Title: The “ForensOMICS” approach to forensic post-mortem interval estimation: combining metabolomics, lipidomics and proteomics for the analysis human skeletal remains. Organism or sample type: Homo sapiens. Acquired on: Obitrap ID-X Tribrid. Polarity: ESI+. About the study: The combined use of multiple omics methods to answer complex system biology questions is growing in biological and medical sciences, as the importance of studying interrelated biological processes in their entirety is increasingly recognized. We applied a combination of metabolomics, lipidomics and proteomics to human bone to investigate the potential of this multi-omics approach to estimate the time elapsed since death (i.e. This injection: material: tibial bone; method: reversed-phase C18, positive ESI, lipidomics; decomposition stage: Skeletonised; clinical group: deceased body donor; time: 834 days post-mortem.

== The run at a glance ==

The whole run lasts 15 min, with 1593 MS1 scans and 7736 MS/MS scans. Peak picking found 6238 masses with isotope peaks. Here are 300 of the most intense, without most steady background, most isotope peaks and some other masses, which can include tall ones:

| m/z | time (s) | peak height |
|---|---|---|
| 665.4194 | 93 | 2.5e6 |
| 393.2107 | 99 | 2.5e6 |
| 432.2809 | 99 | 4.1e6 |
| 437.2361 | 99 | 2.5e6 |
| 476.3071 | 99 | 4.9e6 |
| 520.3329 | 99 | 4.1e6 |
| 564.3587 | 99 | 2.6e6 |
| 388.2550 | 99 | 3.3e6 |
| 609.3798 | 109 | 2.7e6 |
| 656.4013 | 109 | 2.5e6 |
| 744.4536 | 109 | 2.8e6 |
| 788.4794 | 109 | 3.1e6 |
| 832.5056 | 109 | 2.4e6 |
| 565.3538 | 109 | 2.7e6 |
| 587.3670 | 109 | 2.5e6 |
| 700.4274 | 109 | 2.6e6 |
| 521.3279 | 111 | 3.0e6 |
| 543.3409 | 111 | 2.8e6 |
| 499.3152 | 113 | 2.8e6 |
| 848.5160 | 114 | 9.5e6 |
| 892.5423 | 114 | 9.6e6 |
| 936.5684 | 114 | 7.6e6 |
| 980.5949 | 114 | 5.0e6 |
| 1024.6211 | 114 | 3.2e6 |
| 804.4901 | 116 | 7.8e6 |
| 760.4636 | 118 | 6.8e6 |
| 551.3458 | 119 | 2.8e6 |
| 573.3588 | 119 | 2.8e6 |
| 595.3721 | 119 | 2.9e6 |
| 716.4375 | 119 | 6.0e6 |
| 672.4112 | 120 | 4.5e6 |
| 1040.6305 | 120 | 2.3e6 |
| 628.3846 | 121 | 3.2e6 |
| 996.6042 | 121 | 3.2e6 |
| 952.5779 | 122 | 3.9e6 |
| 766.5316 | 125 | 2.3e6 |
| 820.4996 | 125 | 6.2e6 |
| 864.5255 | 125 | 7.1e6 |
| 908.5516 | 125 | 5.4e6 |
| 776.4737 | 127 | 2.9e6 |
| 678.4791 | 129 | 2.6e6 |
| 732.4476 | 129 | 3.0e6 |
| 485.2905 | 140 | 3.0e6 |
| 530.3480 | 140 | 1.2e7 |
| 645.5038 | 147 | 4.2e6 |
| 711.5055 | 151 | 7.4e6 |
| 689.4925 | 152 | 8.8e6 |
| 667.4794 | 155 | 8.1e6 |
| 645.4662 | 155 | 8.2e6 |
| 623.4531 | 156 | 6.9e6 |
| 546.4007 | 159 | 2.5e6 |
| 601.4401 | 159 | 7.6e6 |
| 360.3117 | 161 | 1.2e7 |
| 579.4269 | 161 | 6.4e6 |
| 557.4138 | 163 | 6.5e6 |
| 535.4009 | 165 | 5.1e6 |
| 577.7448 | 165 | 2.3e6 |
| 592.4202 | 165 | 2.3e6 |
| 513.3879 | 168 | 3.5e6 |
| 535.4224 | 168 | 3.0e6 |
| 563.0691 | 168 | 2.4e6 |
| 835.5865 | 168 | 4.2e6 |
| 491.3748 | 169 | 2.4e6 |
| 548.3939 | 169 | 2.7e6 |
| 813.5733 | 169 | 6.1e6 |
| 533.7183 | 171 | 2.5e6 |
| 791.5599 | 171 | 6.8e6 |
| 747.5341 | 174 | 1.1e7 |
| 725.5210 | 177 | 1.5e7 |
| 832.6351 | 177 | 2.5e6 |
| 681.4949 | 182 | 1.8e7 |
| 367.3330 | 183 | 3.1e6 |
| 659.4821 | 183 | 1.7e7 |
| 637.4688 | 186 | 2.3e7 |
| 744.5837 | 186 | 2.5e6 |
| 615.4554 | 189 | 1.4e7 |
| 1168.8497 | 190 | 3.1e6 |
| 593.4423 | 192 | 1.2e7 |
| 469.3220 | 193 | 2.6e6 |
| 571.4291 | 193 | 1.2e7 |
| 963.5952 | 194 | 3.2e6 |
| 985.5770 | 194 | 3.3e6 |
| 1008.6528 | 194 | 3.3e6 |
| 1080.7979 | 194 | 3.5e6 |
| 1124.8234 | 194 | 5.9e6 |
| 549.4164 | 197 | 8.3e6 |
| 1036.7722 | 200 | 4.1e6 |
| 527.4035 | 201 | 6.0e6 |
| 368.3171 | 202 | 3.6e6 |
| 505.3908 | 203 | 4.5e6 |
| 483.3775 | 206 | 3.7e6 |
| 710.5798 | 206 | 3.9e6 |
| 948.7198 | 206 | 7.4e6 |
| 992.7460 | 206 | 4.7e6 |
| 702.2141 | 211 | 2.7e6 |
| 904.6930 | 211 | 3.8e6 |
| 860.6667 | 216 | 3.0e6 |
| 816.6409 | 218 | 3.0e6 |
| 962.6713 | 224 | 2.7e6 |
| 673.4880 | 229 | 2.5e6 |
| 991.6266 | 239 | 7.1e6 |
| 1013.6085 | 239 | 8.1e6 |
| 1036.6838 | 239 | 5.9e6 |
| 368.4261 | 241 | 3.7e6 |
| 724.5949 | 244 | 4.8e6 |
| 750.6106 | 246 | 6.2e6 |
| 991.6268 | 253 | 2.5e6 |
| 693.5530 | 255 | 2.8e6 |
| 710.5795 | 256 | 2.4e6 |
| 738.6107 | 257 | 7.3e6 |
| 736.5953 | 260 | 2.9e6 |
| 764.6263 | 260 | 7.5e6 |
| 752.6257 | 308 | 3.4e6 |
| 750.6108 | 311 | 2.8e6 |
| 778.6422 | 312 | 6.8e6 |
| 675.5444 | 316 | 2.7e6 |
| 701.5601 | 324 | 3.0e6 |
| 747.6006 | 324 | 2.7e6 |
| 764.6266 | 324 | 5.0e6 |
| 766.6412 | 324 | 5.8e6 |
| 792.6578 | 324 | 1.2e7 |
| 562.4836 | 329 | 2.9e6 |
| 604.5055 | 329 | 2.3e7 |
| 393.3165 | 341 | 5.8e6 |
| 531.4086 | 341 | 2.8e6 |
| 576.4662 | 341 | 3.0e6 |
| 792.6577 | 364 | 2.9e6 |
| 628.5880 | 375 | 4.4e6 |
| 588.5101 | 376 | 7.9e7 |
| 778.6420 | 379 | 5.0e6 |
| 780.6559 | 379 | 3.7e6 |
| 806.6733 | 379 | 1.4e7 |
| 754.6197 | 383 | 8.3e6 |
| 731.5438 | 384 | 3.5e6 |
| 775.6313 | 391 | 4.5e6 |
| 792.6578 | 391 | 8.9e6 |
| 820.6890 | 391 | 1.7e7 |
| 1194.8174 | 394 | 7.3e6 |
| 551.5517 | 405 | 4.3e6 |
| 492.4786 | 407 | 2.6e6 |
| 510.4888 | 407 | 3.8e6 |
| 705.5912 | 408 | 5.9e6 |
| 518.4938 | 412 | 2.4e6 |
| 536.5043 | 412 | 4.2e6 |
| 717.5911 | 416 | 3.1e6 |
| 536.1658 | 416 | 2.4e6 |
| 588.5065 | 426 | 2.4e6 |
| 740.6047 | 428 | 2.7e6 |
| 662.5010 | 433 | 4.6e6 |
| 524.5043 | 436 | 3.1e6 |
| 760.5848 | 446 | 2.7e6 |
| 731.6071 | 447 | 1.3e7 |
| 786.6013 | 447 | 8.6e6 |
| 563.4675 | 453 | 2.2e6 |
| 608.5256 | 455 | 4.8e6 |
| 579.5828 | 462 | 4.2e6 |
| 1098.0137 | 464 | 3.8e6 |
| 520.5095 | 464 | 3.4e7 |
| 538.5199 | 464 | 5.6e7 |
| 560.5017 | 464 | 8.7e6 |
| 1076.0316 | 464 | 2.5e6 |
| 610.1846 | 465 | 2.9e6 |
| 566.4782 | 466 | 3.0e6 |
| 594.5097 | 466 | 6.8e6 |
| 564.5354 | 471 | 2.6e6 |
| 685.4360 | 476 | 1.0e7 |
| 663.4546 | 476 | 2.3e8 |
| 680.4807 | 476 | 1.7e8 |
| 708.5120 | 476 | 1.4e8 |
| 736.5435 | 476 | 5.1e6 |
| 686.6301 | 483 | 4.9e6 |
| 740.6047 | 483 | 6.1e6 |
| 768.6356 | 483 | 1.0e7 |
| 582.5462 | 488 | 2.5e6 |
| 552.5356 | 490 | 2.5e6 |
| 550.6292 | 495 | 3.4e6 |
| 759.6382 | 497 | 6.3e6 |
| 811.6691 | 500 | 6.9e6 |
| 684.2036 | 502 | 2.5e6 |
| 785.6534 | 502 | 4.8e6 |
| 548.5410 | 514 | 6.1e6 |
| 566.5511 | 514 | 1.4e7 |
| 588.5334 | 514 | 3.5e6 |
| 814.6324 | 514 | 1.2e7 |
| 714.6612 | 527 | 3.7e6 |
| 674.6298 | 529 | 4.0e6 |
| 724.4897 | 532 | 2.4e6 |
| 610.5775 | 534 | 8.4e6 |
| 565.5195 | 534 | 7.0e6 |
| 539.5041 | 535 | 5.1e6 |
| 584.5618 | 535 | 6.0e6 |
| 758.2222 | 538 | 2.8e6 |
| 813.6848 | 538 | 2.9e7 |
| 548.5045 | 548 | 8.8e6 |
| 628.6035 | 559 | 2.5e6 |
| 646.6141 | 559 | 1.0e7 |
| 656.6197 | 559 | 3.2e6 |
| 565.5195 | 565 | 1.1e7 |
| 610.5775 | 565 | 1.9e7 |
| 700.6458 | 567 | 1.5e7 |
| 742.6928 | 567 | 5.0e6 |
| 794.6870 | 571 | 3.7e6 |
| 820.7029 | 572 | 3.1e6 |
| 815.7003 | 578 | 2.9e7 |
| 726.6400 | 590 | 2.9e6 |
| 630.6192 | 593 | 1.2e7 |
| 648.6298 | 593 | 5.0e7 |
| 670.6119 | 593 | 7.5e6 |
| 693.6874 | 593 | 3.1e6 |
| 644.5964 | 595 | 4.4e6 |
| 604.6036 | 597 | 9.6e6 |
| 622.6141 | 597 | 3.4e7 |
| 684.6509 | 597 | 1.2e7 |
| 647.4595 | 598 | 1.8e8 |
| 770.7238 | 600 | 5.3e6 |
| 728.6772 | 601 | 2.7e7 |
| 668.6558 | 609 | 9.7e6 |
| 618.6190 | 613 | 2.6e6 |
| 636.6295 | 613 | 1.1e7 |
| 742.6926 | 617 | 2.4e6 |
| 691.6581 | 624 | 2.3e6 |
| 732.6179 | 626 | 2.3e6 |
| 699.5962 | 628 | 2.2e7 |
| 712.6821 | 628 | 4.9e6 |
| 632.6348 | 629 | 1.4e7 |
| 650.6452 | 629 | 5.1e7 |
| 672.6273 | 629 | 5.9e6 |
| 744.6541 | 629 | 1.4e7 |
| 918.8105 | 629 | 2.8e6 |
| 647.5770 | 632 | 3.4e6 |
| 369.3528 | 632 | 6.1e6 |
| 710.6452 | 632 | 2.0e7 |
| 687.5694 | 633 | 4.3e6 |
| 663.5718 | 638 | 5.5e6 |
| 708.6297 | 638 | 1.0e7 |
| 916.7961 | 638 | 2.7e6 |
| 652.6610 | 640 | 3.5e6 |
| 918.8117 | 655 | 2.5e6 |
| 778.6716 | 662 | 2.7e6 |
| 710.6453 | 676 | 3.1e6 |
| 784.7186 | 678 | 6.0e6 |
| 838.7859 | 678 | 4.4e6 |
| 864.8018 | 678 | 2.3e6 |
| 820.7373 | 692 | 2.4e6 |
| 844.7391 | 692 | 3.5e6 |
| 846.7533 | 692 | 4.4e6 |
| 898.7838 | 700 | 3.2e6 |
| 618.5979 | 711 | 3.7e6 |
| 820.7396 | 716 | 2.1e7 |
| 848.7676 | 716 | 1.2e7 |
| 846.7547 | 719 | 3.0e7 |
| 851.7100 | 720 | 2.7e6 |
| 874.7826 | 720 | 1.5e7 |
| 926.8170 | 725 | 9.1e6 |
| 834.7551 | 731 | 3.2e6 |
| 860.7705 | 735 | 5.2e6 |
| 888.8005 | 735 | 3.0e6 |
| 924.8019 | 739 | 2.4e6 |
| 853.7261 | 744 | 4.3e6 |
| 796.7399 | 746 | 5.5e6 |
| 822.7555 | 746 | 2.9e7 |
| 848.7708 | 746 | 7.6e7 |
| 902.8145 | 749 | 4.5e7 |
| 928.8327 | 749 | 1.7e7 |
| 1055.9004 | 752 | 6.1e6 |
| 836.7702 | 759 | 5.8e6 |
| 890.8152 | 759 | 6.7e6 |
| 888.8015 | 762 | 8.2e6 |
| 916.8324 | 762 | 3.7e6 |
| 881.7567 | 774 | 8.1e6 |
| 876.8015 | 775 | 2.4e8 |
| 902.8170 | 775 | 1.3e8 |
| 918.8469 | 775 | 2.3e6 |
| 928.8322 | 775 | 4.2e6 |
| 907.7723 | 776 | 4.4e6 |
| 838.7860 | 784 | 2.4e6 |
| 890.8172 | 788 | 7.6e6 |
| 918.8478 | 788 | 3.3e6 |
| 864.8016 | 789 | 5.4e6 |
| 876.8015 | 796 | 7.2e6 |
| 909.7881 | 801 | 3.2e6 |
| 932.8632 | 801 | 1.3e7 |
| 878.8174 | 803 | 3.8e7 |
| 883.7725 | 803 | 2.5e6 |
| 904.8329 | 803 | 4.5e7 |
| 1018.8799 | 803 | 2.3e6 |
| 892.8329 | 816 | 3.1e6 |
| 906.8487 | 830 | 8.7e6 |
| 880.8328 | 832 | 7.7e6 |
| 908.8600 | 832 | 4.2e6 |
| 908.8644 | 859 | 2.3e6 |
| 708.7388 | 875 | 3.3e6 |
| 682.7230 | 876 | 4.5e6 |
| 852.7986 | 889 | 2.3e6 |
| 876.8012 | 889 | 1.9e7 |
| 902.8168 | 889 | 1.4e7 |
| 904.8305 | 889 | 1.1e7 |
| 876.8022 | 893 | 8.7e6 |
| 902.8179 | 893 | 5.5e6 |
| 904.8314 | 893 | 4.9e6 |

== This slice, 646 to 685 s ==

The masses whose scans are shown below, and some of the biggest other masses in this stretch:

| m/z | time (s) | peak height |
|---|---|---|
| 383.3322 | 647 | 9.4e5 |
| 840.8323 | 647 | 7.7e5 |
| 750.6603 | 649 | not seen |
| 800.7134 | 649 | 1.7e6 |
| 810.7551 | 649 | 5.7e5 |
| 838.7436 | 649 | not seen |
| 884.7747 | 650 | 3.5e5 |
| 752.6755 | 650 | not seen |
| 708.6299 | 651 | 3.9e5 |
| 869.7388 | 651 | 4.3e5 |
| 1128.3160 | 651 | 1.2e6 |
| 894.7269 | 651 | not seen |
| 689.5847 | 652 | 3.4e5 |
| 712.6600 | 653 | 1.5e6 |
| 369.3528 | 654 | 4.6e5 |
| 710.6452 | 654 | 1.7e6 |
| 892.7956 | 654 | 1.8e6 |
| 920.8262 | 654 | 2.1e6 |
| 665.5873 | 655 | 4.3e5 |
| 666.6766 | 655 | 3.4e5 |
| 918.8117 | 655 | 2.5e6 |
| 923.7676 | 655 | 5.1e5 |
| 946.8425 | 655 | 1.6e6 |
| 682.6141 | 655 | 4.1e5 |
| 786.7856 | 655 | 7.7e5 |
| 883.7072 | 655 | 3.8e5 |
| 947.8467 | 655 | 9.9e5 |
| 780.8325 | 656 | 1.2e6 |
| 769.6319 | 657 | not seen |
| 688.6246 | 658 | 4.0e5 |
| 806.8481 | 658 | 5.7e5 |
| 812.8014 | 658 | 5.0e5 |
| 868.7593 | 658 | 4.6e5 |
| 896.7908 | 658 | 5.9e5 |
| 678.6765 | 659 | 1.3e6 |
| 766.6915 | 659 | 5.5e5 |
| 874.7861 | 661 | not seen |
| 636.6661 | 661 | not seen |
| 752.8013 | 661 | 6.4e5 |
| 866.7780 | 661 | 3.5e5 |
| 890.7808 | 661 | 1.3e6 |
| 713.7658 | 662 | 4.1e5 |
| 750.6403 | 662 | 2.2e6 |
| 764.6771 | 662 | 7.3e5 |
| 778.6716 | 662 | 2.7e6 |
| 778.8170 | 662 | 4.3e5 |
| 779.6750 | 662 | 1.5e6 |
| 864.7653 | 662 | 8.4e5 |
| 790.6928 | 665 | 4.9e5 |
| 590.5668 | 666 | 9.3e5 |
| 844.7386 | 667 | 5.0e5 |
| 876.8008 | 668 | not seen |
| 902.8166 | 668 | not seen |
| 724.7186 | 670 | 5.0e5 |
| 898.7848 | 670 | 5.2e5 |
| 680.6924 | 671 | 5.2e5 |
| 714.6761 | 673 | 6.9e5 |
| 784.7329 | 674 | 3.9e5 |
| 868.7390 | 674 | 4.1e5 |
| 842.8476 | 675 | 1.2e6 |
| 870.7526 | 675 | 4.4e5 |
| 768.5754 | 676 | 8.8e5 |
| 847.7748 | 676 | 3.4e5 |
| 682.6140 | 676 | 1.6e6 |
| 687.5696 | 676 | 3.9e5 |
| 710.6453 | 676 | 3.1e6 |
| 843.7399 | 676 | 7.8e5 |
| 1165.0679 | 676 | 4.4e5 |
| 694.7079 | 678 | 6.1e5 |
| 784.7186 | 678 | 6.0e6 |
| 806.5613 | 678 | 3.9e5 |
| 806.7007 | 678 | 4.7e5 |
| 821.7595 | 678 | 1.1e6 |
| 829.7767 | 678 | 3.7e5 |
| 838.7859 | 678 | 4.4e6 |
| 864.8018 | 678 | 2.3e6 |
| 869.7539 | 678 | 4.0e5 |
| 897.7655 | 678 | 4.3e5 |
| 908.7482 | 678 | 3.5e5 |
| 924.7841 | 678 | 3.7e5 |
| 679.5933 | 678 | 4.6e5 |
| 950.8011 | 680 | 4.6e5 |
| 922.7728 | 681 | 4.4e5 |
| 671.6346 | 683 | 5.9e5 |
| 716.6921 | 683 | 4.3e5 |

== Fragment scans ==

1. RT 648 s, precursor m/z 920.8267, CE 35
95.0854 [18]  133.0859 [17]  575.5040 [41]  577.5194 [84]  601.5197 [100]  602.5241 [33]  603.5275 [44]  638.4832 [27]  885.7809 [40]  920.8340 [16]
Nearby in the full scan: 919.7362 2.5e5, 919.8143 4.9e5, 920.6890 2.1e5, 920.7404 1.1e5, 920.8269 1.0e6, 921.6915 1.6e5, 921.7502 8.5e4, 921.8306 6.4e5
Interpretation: Ion formula probably C57H110NO7+.

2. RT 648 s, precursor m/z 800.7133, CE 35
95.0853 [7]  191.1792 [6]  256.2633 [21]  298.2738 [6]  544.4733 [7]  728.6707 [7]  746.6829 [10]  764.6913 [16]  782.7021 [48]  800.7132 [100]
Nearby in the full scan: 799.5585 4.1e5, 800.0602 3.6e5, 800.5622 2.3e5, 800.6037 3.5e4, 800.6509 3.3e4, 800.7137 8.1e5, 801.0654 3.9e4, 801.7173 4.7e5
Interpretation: Likely formula C51H93NO5 ([M+H]+, ion C51H94NO5+).
Peaks:
- 800.7132 C51H94NO5+ (precursor)
- 782.7021 C51H92NO4+ (loss of H2O)
- 764.6913 C51H90NO3+ (loss of 2 H2O)
- 746.6829 C51H88NO2+ (loss of 3 H2O)
- 728.6707 C51H86NO+
- 544.4733 C35H62NO3+
- 298.2738 C18H36NO2+
- 256.2633 C16H34NO+
- 191.1792 C14H23+
- 95.0853 C7H11+

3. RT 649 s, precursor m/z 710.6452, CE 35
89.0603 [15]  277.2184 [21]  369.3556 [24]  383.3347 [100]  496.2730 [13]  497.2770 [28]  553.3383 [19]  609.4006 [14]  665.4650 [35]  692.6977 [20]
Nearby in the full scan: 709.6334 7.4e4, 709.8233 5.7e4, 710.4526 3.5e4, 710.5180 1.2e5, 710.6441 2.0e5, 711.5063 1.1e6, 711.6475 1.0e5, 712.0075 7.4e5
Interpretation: No confident formula. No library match.

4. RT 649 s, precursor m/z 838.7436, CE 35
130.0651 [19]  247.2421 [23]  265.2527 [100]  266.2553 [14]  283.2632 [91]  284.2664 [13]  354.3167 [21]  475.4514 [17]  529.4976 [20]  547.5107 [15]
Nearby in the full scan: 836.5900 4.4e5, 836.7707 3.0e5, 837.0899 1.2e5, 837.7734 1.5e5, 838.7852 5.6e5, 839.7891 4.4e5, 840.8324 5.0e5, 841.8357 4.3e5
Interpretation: Fragments with one fitting formula: 130.0651 C9H8N+. Often a marker: 130.0651 (indole methylene); isomers are possible. No confident formula. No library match.

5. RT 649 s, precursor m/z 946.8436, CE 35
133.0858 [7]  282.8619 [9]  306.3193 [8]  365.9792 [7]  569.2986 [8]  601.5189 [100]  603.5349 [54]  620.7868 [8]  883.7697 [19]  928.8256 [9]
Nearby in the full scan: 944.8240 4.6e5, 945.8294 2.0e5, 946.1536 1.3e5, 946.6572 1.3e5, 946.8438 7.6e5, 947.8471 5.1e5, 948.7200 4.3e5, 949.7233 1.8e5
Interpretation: Ion formula probably C59H112NO7+.
Peaks:
- 603.5349 C39H71O4+
- 601.5189 C39H69O4+

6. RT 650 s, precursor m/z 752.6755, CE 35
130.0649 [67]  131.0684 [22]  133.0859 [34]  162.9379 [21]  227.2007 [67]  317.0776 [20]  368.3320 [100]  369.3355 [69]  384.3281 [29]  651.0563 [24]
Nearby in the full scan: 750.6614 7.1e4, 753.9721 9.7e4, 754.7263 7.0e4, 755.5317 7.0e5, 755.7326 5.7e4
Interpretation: Ion formula C46H90NO6+; adduct and structure open. A better scan would help confirm this.
Peaks:
- 369.3355 C23H45O3+
- 368.3320 C26H42N+
- 227.2007 C14H27O2+

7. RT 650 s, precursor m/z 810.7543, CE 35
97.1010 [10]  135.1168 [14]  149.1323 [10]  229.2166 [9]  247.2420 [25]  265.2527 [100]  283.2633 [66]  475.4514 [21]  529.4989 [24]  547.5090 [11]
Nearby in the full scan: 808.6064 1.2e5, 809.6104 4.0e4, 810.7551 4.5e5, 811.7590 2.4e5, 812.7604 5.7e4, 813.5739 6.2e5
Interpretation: [M+NH4]+ of C50H96O6; a weak lead is 2,18-di(hexadecanoyloxy)octadecanoic acid, CCCCCCCCCCCCCCCC(=O)OCCCCCCCCCCCCCCCCC(OC(=O)CCCCCCCCCCCCCCC)C(=O)O or something close to it.
Chance of each structure for C50H96O6 [M+NH4]+:
- 11% 2,18-di(hexadecanoyloxy)octadecanoic acid, CCCCCCCCCCCCCCCC(=O)OCCCCCCCCCCCCCCCCC(OC(=O)CCCCCCCCCCCCCCC)C(=O)O
- 4% CCCCCCCCCCCCCCCCCCCCCC(=O)OC(CCCCCCCC)C(CCCCCCCC(=O)OCC(C)C)OC(=O)CCCCC
- 85% none of these
Peaks:
- 283.2633 C18H35O2+
- 265.2527 C18H33O+
- 247.2420 C18H31+
- 229.2166 C14H29O2+
- 149.1323 C11H17+
- 135.1168 C10H15+
- 97.1010 C7H13+

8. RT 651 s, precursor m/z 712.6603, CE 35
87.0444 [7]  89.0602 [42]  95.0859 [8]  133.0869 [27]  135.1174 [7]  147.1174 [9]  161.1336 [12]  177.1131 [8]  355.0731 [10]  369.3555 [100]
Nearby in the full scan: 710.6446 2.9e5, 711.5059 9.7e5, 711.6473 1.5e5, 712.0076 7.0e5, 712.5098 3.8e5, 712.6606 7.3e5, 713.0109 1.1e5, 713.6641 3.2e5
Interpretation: Fragments with one fitting formula: 147.1174 C11H15+, 95.0859 C7H11+, 89.0602 C4H9O2+, 87.0444 C4H7O2+. Often a marker: 89.0602 (polyethylene glycol unit); isomers are possible. No confident formula. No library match.

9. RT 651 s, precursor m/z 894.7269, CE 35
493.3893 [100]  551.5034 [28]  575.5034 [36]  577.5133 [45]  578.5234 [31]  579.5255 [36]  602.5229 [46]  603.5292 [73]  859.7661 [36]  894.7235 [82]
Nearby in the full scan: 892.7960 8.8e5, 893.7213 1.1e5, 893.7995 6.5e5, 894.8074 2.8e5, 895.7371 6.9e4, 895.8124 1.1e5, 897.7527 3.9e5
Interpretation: No confident formula. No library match.

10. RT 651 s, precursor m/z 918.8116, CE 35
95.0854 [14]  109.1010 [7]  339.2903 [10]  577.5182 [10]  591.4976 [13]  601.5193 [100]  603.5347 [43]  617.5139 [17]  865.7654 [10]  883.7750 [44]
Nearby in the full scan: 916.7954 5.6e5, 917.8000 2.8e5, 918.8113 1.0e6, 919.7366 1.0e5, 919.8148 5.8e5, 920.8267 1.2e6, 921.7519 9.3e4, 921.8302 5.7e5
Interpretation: Ion formula C57H108NO7+; adduct and structure open. Class: Glycerolipids.
Peaks:
- 883.7750 C57H103O6+ (loss of H2O + NH3)
- 865.7654 C57H101O5+ (loss of 2 H2O + NH3)
- 617.5139 C39H69O5+
- 603.5347 C39H71O4+
- 601.5193 C39H69O4+
- 591.4976 C37H67O5+
- 577.5182 C37H69O4+
- 339.2903 C21H39O3+
- 109.1010 C8H13+
- 95.0854 C7H11+

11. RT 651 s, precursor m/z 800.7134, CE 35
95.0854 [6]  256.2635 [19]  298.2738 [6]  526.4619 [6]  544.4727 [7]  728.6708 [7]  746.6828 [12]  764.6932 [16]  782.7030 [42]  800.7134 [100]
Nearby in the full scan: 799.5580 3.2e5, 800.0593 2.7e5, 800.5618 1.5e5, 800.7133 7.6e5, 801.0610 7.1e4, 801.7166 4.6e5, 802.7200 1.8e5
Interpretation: Likely formula C51H93NO5 ([M+H]+, ion C51H94NO5+).
Peaks:
- 800.7134 C51H94NO5+ (precursor)
- 782.7030 C51H92NO4+ (loss of H2O)
- 764.6932 C51H90NO3+ (loss of 2 H2O)
- 746.6828 C51H88NO2+ (loss of 3 H2O)
- 728.6708 C51H86NO+
- 544.4727 C35H62NO3+
- 526.4619 C35H60NO2+
- 298.2738 C18H36NO2+
- 256.2635 C16H34NO+
- 95.0854 C7H11+

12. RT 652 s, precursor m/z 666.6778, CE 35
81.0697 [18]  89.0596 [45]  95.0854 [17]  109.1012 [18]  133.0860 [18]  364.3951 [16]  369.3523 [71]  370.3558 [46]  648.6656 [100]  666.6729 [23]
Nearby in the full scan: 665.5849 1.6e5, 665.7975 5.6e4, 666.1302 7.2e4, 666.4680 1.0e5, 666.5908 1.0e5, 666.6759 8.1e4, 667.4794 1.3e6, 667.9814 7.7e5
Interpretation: Likely formula C43H87NO3 ([M+H]+, ion C43H88NO3+).
Peaks:
- 666.6729 C43H88NO3+ (precursor)
- 648.6656 C43H86NO2+ (loss of H2O)
- 109.1012 C8H13+
- 95.0854 C7H11+
- 81.0697 C6H9+

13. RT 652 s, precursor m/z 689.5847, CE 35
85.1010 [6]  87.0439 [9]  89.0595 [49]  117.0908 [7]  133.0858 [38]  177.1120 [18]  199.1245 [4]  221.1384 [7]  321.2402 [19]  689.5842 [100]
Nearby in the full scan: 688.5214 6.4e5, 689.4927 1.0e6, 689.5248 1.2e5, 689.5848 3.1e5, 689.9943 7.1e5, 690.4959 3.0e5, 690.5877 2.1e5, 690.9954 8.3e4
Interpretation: Fragments with one fitting formula: 117.0908 C6H13O2+, 89.0595 C4H9O2+, 87.0439 C4H7O2+, 85.1010 C6H13+. Often a marker: 89.0595 (polyethylene glycol unit); isomers are possible. No confident formula. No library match. The spectrum may be mixed.

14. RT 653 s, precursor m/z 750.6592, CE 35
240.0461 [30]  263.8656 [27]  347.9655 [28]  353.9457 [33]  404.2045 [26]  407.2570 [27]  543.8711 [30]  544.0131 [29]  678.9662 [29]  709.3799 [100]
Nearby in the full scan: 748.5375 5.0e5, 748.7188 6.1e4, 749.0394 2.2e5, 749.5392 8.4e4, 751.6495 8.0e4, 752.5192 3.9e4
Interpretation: Ion formula C46H88NO6+; adduct and structure open. A better scan would help confirm this. Much of the strong signal is not assigned to this ion.

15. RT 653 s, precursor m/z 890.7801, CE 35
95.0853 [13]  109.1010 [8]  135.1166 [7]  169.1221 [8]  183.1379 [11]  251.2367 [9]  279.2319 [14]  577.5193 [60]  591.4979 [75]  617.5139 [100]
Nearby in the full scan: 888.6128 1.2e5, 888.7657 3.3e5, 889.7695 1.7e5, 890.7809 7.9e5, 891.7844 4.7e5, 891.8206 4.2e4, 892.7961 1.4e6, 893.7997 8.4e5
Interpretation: Likely formula C55H100O7 ([M+NH4]+, ion C55H104NO7+). Class: Glycerolipids.
Peaks:
- 617.5139 C39H69O5+
- 591.4979 C37H67O5+
- 577.5193 C37H69O4+
- 279.2319 C18H31O2+
- 251.2367 C17H31O+
- 183.1379 C11H19O2+
- 169.1221 C10H17O2+
- 135.1166 C10H15+
- 109.1010 C8H13+
- 95.0853 C7H11+

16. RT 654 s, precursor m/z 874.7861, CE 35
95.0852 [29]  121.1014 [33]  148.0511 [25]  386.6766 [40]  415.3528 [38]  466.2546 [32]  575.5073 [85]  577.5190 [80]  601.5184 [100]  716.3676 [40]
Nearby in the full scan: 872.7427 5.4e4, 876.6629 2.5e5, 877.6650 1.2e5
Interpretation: Likely formula C55H100O6 ([M+NH4]+, ion C55H104NO6+). Class: Glycerolipids.
Peaks:
- 601.5184 C39H69O4+
- 577.5190 C37H69O4+
- 148.0511 C9H8O2+•
- 121.1014 C9H13+
- 95.0852 C7H11+

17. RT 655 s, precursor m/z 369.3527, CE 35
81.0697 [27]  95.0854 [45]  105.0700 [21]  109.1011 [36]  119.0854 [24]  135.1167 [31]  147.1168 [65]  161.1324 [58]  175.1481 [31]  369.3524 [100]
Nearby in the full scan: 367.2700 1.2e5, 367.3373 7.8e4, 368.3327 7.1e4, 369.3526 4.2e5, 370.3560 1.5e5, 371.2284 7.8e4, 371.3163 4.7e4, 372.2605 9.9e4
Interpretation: Ion formula C27H45+; adduct and structure open. Class: Steroids and steroid derivatives. May be an in-source fragment.
Peaks:
- 369.3524 C27H45+ (precursor)
- 175.1481 C13H19+ (loss of C14H26)
- 161.1324 C12H17+
- 147.1168 C11H15+
- 135.1167 C10H15+
- 119.0854 C9H11+
- 109.1011 C8H13+
- 105.0700 C8H9+
- 95.0854 C7H11+
- 81.0697 C6H9+

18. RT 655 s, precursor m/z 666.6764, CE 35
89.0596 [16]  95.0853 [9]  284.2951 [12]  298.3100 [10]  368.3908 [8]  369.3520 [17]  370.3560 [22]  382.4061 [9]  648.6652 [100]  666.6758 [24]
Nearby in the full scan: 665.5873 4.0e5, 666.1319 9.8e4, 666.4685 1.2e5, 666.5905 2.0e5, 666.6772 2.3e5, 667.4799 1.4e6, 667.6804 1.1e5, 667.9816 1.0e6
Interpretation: Likely formula C43H87NO3 ([M+H]+, ion C43H88NO3+). Class: Sphingolipids.
Peaks:
- 666.6758 C43H88NO3+ (precursor)
- 648.6652 C43H86NO2+ (loss of H2O)
- 298.3100 C19H40NO+
- 284.2951 C18H38NO+
- 95.0853 C7H11+

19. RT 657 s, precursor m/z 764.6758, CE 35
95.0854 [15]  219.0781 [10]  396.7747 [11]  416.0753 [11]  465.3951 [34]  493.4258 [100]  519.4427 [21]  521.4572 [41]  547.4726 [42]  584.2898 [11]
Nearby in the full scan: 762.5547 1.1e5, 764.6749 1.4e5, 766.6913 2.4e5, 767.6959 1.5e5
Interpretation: Lipid: TG 44:2 (C47H86O6, [M+NH4]+).
Peaks:
- 547.4726 C35H63O4+
- 521.4572 C33H61O4+
- 493.4258 C31H57O4+
- 465.3951 C29H53O4+
- 95.0854 C7H11+

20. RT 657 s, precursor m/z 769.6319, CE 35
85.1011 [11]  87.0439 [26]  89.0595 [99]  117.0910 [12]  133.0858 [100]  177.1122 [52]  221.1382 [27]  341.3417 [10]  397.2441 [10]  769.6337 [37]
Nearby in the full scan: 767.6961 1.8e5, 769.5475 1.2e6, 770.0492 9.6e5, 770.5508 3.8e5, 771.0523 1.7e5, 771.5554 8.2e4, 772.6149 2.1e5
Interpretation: Ion formula probably C47H86NaO6+.
Peaks:
- 769.6337 C47H86NaO6+ (precursor)
- 341.3417 C22H45O2+
- 117.0910 C6H13O2+
- 87.0439 C4H7O2+
- 85.1011 C6H13+

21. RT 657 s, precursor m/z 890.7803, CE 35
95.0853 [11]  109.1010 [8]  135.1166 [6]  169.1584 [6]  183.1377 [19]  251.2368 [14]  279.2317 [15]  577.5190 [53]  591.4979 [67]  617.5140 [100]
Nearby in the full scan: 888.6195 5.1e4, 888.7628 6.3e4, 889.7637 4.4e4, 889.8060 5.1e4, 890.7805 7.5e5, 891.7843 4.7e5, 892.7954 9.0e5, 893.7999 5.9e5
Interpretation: Likely formula C55H100O7 ([M+NH4]+, ion C55H104NO7+). Class: Glycerolipids.
Peaks:
- 617.5140 C39H69O5+
- 591.4979 C37H67O5+
- 577.5190 C37H69O4+
- 279.2317 C18H31O2+
- 251.2368 C17H31O+
- 183.1377 C11H19O2+
- 169.1584 C11H21O+
- 135.1166 C10H15+
- 109.1010 C8H13+
- 95.0853 C7H11+

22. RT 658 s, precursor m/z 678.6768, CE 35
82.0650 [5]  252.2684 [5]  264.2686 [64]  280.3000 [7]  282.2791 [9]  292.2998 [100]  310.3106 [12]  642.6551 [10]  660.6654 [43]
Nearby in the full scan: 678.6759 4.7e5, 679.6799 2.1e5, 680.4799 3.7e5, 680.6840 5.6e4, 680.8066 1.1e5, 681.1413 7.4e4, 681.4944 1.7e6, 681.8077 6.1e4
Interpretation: [M+H]+ of Cer 44:1;O2, C44H87NO3 (rule-based lipid annotation).
Peaks:
- 660.6654 C44H86NO2+ (loss of H2O)
- 642.6551 C44H84NO+ (loss of 2 H2O)
- 310.3106 C20H40NO+
- 292.2998 C20H38N+
- 282.2791 C18H36NO+
- 280.3000 C19H38N+
- 264.2686 C18H34N+
- 252.2684 C17H34N+
- 82.0650 C5H8N+

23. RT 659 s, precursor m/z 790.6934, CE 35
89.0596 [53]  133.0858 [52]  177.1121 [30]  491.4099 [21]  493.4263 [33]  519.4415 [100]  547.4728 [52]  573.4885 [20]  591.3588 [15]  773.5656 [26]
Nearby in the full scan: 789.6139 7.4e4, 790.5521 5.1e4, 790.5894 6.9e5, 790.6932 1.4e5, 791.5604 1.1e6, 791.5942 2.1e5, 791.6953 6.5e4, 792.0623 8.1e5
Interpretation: Ion formula probably C49H92NO6+.
Peaks:
- 573.4885 C37H65O4+
- 547.4728 C35H63O4+
- 519.4415 C33H59O4+
- 493.4263 C31H57O4+
- 491.4099 C31H55O4+

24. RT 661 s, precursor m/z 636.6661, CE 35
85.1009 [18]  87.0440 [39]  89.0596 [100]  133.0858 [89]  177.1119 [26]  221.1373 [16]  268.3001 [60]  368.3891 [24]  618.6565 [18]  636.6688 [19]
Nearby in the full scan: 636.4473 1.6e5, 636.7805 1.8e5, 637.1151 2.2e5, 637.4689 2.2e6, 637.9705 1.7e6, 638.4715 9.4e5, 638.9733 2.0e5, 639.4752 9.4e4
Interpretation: Ion formula C42H86NO2+; adduct and structure open.
Peaks:
- 636.6688 C42H86NO2+ (precursor)
- 618.6565 C42H84NO+ (loss of H2O)
- 368.3891 C24H50NO+
- 268.3001 C18H38N+
- 87.0440 C4H7O2+
- 85.1009 C6H13+

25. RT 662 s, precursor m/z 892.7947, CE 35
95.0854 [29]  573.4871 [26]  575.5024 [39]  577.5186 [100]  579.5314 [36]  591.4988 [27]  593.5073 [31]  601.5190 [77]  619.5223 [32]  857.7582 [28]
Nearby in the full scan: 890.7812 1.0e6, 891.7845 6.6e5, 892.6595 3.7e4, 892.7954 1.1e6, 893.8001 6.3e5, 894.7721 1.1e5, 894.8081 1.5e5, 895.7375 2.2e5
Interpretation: [M+NH4]+ of C55H102O7. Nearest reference: TG 52:2;O; the fit is partial. Class: triacylglycerol.
Peaks:
- 857.7582 C55H101O6+ (loss of H2O + NH3)
- 591.4988 C37H67O5+
- 577.5186 C37H69O4+
- 575.5024 C37H67O4+
- 95.0854 C7H11+

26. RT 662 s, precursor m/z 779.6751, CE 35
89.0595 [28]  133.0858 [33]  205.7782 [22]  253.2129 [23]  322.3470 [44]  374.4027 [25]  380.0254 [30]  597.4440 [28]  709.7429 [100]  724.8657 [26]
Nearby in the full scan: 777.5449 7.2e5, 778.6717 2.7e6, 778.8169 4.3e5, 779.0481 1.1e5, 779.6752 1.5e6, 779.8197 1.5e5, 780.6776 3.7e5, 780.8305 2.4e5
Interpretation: Fragments with one fitting formula: 89.0595 C4H9O2+. Often a marker: 89.0595 (polyethylene glycol unit); isomers are possible. No confident formula. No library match.

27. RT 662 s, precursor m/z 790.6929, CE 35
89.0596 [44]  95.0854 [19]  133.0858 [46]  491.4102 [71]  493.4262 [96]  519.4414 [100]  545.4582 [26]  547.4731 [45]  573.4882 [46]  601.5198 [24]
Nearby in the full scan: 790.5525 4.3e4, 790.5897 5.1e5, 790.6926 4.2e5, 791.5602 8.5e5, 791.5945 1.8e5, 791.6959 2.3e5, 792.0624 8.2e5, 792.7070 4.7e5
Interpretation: Ion formula probably C49H92NO6+. The spectrum may be mixed.
Peaks:
- 601.5198 C39H69O4+ (loss of C10H23NO2)
- 573.4882 C37H65O4+
- 547.4731 C35H63O4+
- 545.4582 C35H61O4+
- 519.4414 C33H59O4+
- 493.4262 C31H57O4+
- 491.4102 C31H55O4+
- 95.0854 C7H11+

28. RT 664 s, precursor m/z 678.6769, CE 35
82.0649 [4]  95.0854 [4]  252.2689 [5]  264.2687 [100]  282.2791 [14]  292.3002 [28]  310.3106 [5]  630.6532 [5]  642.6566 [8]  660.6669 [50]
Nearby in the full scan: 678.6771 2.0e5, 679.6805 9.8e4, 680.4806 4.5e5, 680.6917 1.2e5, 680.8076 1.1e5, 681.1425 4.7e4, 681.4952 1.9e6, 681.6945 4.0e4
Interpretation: Cer 18:1;O2/26:0, C44H87NO3, [M+H]+; ceramide by its class-specific fragments.
Peaks:
- 660.6669 C44H86NO2+ (loss of H2O)
- 642.6566 C44H84NO+ (loss of 2 H2O)
- 630.6532 C43H84NO+ (loss of CH4O2)
- 310.3106 C20H40NO+
- 292.3002 C20H38N+
- 282.2791 C18H36NO+
- 264.2687 C18H34N+
- 252.2689 C17H34N+
- 95.0854 C7H11+
- 82.0649 C5H8N+

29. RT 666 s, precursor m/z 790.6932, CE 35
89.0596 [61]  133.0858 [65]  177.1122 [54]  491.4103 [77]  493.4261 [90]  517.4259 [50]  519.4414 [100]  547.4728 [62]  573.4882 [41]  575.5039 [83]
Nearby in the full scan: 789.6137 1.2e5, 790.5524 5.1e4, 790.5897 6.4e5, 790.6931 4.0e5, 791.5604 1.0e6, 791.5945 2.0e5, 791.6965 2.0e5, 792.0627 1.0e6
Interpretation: Likely formula C49H88O6 ([M+NH4]+, ion C49H92NO6+). Class: Glycerolipids.
Peaks:
- 575.5039 C37H67O4+
- 573.4882 C37H65O4+
- 547.4728 C35H63O4+
- 519.4414 C33H59O4+
- 517.4259 C33H57O4+
- 493.4261 C31H57O4+
- 491.4103 C31H55O4+

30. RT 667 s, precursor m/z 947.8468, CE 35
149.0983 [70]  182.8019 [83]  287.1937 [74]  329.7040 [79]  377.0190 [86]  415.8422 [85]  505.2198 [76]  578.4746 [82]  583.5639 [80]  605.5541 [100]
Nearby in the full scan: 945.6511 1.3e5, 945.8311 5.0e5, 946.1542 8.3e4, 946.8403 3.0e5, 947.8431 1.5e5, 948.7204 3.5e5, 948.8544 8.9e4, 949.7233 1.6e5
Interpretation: Ion formula probably C59H112NO7+. What was isolated is the M+1 isotope of that ion.

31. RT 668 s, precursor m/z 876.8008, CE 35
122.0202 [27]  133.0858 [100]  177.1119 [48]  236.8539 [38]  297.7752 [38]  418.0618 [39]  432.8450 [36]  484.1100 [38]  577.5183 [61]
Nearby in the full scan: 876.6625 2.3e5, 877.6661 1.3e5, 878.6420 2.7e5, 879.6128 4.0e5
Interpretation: Ion formula probably C55H106NO6+.
Peaks:
- 577.5183 C37H69O4+

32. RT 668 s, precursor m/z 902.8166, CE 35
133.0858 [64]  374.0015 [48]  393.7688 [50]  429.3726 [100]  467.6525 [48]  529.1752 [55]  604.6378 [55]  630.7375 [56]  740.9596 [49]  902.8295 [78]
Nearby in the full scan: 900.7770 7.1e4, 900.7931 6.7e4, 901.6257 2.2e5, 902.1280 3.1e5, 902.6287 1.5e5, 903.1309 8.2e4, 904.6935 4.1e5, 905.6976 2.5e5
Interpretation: Ion formula C57H108NO6+; adduct and structure open. Much of the strong signal is not assigned to this ion.

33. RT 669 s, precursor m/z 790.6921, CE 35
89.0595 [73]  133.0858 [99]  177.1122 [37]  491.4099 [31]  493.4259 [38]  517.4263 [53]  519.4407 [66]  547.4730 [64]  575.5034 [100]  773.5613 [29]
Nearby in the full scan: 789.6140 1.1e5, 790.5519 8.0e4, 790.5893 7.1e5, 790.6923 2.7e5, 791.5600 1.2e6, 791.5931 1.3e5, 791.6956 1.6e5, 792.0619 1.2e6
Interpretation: Ion formula probably C49H92NO6+.
Peaks:
- 575.5034 C37H67O4+
- 547.4730 C35H63O4+
- 519.4407 C33H59O4+
- 517.4263 C33H57O4+
- 493.4259 C31H57O4+
- 491.4099 C31H55O4+

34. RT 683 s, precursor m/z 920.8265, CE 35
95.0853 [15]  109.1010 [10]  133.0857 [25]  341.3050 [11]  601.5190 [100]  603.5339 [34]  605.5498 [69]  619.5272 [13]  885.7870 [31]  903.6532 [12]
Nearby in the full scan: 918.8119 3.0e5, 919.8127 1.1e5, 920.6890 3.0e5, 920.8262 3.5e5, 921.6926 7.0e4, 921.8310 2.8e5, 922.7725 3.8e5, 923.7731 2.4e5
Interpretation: Ion formula C57H110NO7+; adduct and structure open.
Peaks:
- 885.7870 C57H105O6+ (loss of H2O + NH3)
- 619.5272 C39H71O5+
- 605.5498 C39H73O4+
- 603.5339 C39H71O4+
- 341.3050 C21H41O3+
- 109.1010 C8H13+
- 95.0853 C7H11+

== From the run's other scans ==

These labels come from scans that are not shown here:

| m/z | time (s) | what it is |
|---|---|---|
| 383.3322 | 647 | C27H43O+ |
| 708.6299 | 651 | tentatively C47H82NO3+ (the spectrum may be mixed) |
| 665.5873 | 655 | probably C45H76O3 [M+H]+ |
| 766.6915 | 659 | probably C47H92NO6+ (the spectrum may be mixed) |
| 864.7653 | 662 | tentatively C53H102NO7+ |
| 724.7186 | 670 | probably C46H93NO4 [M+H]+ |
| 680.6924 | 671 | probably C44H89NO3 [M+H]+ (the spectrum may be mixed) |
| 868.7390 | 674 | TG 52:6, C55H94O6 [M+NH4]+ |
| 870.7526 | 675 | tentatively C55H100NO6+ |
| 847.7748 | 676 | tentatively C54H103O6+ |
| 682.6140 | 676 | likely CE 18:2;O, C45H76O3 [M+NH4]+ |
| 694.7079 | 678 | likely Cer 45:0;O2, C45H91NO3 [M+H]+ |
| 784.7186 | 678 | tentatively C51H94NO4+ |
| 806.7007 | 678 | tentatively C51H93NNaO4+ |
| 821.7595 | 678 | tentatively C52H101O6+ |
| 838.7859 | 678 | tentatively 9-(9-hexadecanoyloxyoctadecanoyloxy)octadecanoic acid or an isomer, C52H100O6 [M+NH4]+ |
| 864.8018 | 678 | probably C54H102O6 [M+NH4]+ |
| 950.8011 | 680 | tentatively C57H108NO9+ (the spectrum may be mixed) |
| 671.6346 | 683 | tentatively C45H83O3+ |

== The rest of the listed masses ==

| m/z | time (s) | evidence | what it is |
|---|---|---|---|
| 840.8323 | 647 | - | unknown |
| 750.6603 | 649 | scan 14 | probably C46H88NO6+ (the spectrum may be mixed) (not in the survey scan, so doubtful) |
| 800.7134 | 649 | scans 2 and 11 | probably C51H93NO5 [M+H]+ |
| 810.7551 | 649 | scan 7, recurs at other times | tentatively 2,18-di(hexadecanoyloxy)octadecanoic acid or an isomer, C50H96O6 [M+NH4]+ (perhaps background, or a peak's tail) |
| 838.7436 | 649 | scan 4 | unknown |
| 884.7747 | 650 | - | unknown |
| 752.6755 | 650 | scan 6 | probably C46H90NO6+ (not in the survey scan, so doubtful) |
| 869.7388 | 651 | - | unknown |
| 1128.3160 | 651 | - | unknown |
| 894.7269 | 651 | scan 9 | unknown |
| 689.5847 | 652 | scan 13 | unknown |
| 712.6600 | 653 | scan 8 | unknown |
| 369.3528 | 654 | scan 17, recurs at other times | C27H45+ (perhaps background, or a peak's tail) |
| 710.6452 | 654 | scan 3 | unknown |
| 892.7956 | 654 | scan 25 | tentatively TG 52:2;O or an isomer, C55H102O7 [M+NH4]+ |
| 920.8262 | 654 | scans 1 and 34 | tentatively C57H110NO7+ |
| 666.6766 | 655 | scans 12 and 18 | probably C43H87NO3 [M+H]+ |
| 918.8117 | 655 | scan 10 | C57H108NO7+ |
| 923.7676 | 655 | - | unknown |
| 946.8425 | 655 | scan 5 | tentatively C59H112NO7+ |
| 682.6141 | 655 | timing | probably [M+NH4]+ of the molecule that gives 665.5873 (C45H76O3) |
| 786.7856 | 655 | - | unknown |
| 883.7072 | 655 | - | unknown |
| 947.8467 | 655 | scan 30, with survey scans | probably an isotope peak of 946.8425 |
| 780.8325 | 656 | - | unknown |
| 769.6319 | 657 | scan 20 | tentatively C47H86NaO6+ (not in the survey scan, so doubtful) |
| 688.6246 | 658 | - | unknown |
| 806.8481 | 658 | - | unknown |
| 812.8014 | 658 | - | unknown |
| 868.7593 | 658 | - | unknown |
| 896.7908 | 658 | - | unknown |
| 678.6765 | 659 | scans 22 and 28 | Cer 44:1;O2, C44H87NO3 [M+H]+ |
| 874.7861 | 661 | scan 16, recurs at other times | probably C55H100O6 [M+NH4]+ (not in the survey scan, so doubtful) (perhaps background, or a peak's tail) |
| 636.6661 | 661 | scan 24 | C42H86NO2+ (not in the survey scan, so doubtful) |
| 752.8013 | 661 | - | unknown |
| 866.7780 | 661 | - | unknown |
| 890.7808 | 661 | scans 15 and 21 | probably C55H100O7 [M+NH4]+ |
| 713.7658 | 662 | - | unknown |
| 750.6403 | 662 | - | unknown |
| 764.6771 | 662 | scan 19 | TG 44:2, C47H86O6 [M+NH4]+ |
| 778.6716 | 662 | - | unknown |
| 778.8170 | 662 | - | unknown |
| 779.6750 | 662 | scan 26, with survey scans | probably an isotope peak of 778.6716 |
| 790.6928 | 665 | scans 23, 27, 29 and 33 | probably C49H88O6 [M+NH4]+ |
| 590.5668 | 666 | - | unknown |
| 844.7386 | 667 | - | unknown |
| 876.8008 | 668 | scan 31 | tentatively C55H106NO6+ (not in the survey scan, so doubtful) |
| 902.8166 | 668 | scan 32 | probably C57H108NO6+ (the spectrum may be mixed) (not in the survey scan, so doubtful) |
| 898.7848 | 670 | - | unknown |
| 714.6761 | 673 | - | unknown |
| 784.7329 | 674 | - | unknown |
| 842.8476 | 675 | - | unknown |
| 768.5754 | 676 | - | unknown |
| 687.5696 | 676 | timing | probably [M+Na]+ of the molecule that gives 682.6140 (likely CE 18:2;O) |
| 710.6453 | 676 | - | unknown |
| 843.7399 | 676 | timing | probably [M+Na]+ of the molecule that gives 838.7859 (C52H100O6) |
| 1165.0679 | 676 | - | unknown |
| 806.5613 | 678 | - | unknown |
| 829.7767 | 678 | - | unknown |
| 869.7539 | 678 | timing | probably [M+Na]+ of the molecule that gives 864.8018 (C54H102O6) |
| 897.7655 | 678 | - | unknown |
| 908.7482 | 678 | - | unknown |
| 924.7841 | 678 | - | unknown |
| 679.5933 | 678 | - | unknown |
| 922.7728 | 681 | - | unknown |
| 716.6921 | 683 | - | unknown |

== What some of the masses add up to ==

- At 655 s, 2 masses probably come from one molecule, C45H76O3: 665.5873 [M+H]+ and 682.6141 [M+NH4]+.
- At 676 s, 2 masses probably come from one molecule, likely CE 18:2;O (C45H76O3): 682.6140 [M+NH4]+ and 687.5696 [M+Na]+.
- At 678 s, 2 masses probably come from one molecule, tentatively 9-(9-hexadecanoyloxyoctadecanoyloxy)octadecanoic acid or an isomer (C52H100O6): 838.7859 [M+NH4]+ and 843.7399 [M+Na]+.
- At 678 s, 2 masses probably come from one molecule, C54H102O6: 864.8018 [M+NH4]+ and 869.7539 [M+Na]+.